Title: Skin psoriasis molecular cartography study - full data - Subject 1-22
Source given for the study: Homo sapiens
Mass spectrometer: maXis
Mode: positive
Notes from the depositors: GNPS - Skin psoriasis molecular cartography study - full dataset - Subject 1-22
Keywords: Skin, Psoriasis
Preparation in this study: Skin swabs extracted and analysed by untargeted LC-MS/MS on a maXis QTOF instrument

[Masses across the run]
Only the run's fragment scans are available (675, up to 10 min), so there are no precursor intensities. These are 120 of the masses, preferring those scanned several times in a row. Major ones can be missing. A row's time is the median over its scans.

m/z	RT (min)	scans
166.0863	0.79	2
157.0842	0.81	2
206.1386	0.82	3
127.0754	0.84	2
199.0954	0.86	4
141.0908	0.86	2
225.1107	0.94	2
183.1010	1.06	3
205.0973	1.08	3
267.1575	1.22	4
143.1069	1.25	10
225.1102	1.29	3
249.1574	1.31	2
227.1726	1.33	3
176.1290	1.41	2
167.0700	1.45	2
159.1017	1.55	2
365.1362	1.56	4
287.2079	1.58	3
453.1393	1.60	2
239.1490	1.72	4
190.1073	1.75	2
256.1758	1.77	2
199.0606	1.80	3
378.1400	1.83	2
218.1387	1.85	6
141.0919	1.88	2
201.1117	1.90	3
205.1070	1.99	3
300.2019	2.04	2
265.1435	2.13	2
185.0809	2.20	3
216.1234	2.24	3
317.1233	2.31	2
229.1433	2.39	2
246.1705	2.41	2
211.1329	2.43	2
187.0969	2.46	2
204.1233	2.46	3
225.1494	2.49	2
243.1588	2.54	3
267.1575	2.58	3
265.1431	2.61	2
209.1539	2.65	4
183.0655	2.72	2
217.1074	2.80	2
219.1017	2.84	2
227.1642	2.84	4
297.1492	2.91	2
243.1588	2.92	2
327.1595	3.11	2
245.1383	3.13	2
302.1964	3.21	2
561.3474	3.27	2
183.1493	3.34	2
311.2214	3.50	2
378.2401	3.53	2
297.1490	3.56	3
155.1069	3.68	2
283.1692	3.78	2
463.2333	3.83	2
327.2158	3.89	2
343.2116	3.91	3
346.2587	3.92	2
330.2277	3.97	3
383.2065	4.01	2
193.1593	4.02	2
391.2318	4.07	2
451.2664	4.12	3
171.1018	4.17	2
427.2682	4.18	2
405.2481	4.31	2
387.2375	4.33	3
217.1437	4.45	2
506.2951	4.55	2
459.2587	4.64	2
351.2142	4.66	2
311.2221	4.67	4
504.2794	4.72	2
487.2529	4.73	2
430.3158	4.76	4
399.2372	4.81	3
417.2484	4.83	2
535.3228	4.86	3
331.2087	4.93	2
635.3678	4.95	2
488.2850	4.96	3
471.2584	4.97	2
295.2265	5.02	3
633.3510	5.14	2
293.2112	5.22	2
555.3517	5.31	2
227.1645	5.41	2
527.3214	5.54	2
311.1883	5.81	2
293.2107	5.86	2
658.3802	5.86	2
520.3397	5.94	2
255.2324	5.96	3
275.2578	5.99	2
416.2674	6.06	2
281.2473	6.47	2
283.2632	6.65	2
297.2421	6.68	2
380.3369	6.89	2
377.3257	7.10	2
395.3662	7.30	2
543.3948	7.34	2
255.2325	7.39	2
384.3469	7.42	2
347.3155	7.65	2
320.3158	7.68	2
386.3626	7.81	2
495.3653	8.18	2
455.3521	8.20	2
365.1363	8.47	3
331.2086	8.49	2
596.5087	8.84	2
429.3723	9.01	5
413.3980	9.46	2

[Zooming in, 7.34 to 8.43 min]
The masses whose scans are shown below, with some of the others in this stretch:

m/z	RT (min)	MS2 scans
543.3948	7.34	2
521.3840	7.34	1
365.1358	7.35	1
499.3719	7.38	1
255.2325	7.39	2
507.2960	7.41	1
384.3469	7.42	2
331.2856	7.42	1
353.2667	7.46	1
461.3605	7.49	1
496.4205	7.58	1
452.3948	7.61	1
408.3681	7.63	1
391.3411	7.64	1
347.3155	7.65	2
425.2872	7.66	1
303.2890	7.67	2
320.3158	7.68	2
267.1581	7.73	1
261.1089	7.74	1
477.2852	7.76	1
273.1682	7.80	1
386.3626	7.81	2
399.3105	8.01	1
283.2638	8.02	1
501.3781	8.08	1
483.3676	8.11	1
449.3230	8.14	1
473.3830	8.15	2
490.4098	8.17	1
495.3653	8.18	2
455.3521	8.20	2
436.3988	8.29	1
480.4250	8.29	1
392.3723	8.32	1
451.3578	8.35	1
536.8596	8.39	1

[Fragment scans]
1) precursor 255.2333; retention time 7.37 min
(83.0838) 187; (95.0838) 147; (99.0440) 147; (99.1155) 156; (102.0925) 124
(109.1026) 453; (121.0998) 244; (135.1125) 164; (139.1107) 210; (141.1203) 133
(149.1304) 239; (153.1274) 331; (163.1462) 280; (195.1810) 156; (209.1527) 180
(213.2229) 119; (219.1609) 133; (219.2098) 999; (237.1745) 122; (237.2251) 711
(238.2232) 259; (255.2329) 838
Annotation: Best ion formula, uncertain: C16H31O2+.

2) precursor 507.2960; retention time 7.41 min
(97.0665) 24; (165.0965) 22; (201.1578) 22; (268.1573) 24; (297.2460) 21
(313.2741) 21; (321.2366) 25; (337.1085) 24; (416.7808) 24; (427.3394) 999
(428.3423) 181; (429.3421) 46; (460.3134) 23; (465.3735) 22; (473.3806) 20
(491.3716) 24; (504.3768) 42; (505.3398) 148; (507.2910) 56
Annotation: Tentatively CCCCCCCCCCCCCCCOCCOCCOCCOCCOS(=O)(=O)O or a related isomer (C23H48O8S, [M+Na]+). Likely class: Organic sulfuric acids and derivatives. This scan alone may not settle the call.

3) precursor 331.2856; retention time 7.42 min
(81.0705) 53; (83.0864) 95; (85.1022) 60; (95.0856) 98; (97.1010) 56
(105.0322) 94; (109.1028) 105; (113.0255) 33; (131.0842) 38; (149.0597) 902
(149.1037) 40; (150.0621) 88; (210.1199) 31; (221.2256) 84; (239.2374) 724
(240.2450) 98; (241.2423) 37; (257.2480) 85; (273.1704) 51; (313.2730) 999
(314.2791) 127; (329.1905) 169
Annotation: A weak lead: MG 16:0, C19H38O4, [M+H]+.

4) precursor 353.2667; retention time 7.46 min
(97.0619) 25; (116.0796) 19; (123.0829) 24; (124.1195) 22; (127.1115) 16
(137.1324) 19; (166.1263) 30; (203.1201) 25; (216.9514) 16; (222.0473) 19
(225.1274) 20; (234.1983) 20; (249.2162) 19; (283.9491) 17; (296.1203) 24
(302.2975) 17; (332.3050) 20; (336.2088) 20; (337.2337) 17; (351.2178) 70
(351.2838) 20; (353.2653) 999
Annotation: Appears at about the same time as scan 3, and together they fit one molecule, C19H38O4, as [M+H]+ there and [M+Na]+ here. The ion is then C19H38NaO4+.

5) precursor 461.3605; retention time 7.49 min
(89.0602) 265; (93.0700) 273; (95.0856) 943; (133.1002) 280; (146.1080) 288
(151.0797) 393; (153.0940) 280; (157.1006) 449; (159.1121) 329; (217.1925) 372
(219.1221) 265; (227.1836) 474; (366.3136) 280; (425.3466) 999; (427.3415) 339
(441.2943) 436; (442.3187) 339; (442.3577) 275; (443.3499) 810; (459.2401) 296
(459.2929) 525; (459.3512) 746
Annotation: Best ion formula, uncertain: C29H49O4+.

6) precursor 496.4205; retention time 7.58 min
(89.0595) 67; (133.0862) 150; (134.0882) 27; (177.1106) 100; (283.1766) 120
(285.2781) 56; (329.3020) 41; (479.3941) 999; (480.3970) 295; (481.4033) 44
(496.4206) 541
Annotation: Tentatively 3,6,9,12,15,18-Hexaoxadotriacontan-1-ol, CCCCCCCCCCCCCCOCCOCCOCCOCCOCCOCCO or a related isomer (C26H54O7, [M+NH4]+). Likely class: Organooxygen compounds.

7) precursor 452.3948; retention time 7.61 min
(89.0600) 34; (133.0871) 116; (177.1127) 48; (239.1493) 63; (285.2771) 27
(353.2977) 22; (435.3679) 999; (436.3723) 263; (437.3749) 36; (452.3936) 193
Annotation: Tentatively CCCCCCCCCCCCCCOCCOCCOCCOCCOCCO or a related isomer (C24H50O6, [M+NH4]+). Likely class: Organooxygen compounds.

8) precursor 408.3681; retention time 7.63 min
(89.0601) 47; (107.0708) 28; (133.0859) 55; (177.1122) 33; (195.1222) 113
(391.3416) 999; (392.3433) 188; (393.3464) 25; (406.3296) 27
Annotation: Tentatively 2-[2-[2-(2-tetradecoxyethoxy)ethoxy]ethoxy]ethanol, CCCCCCCCCCCCCCOCCOCCOCCOCCO or a related isomer (C22H46O5, [M+NH4]+). Likely class: Organooxygen compounds.

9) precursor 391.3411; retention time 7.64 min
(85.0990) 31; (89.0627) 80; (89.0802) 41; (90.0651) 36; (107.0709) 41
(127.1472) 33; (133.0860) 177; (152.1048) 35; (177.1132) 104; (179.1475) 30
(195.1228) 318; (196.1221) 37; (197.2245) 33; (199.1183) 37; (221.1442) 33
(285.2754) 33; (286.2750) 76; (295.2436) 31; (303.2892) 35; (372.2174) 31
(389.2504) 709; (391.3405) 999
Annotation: Comes out with scan 8, and the two masses fit one molecule, C22H46O5, as [M+NH4]+ there and [M+H]+ here. So this ion is probably C22H47O5+.

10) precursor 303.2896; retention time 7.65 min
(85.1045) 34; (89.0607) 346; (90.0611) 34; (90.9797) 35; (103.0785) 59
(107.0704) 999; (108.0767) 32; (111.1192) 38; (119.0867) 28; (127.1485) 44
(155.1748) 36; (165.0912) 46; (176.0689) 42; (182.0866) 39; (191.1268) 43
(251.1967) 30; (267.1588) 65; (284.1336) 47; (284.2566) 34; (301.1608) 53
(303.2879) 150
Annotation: Likely formula C18H38O3 ([M+H]+, ion C18H39O3+). This scan alone may not settle the call.
Chance of each structure for C18H38O3 [M+H]+:
0.41 2-(2-tetradecoxyethoxy)ethanol, CCCCCCCCCCCCCCOCCOCCO
0.59 not listed

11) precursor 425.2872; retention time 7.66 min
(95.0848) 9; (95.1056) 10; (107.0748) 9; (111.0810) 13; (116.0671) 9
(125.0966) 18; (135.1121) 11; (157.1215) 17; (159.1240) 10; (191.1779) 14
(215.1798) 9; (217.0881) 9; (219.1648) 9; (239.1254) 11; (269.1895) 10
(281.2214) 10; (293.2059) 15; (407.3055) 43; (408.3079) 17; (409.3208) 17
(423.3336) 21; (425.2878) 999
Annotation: Low-mass fragments fit 135.1121 C5H15N2O2+.

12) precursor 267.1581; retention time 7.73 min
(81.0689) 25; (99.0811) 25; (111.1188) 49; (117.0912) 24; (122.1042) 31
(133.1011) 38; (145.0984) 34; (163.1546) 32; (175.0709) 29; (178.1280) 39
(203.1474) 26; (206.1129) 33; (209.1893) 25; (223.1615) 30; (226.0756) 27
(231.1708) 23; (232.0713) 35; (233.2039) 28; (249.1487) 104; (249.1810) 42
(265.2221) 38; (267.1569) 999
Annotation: Precursor loses H2O to 249.1487. Low-mass fragments fit 163.1546 C6H19N4O+, 133.1011 C10H13+.

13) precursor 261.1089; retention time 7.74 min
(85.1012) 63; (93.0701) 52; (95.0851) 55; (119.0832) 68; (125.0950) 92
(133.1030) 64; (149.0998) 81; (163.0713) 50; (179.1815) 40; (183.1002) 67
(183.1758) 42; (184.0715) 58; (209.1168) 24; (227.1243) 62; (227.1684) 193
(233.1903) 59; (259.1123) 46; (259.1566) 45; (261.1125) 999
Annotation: Low-mass fragments fit 93.0701 C7H9+, 85.1012 C6H13+.

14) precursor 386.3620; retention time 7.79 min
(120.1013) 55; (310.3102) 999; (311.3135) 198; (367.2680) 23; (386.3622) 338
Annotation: Ranked ion formulas (unconfirmed): C23H48NO3+ 0.65. Top candidate: [M+H]+ of C23H47NO3. Low-mass fragments fit 120.1013 C5H14NO2+.

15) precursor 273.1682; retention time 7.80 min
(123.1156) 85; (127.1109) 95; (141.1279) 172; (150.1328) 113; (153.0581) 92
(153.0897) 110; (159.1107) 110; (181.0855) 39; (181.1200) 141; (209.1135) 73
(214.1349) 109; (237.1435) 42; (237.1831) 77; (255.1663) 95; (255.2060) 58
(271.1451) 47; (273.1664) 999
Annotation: Precursor loses C5H8O4 to 141.1279, C6H10O4 to 127.1109.

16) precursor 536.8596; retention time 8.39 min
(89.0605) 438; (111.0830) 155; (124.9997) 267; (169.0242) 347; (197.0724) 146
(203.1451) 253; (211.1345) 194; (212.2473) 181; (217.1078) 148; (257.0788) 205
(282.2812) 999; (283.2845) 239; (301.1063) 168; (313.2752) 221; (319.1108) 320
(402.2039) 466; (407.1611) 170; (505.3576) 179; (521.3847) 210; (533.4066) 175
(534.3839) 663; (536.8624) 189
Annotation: Low-mass fragments fit 169.0242 C6H5N2O4+, 89.0605 C4H9O2+. Commonly read as 89.0605 (polyethylene glycol unit), though other structures fit.

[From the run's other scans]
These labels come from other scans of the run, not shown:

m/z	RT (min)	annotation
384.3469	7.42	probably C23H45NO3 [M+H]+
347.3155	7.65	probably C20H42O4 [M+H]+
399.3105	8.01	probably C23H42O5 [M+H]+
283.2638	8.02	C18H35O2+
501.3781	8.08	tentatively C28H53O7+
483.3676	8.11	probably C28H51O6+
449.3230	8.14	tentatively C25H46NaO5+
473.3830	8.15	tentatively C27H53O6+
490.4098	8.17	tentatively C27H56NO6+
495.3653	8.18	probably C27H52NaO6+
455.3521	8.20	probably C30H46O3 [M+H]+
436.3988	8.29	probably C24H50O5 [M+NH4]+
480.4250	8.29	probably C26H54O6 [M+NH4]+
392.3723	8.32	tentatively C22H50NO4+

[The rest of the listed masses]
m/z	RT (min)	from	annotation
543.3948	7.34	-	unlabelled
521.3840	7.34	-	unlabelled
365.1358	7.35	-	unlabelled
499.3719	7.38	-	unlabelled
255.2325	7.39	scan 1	tentatively C16H31O2+
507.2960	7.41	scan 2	tentatively CCCCCCCCCCCCCCCOCCOCCOCCOCCOS(=O)(=O)O or an isomer, C23H48O8S [M+Na]+, usually a lab contaminant
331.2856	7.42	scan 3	tentatively MG 16:0, C19H38O4 [M+H]+
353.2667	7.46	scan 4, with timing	probably [M+Na]+ of the molecule that gives 331.2856 (tentatively MG 16:0)
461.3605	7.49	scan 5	tentatively C29H49O4+
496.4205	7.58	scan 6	tentatively 3,6,9,12,15,18-Hexaoxadotriacontan-1-ol or an isomer, C26H54O7 [M+NH4]+, usually a lab contaminant
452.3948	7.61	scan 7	tentatively CCCCCCCCCCCCCCOCCOCCOCCOCCOCCO or an isomer, C24H50O6 [M+NH4]+, usually a lab contaminant
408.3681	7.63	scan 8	tentatively 2-[2-[2-(2-tetradecoxyethoxy)ethoxy]ethoxy]ethanol or an isomer, C22H46O5 [M+NH4]+, usually a lab contaminant
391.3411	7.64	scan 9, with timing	probably [M+H]+ of the molecule that gives 408.3681 (C22H46O5), usually a lab contaminant
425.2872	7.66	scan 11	unlabelled
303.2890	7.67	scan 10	probably C18H38O3 [M+H]+
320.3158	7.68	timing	probably [M+NH4]+ of the molecule that gives 303.2890 (C18H38O3)
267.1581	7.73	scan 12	unlabelled
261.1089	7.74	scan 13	unlabelled
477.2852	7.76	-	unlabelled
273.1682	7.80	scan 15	unlabelled
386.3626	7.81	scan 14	unlabelled
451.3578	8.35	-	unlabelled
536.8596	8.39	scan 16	unlabelled

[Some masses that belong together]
- At 7.42 min, 2 masses probably come from one molecule, tentatively MG 16:0 (C19H38O4): 331.2856 [M+H]+ and 353.2667 [M+Na]+.
- At 7.63 min, 2 masses probably come from one molecule, tentatively 2-[2-[2-(2-tetradecoxyethoxy)ethoxy]ethoxy]ethanol or an isomer (C22H46O5), usually a lab contaminant: 408.3681 [M+NH4]+ and 391.3411 [M+H]+.
- At 7.67 min, 2 masses probably come from one molecule, C18H38O3: 303.2890 [M+H]+ and 320.3158 [M+NH4]+.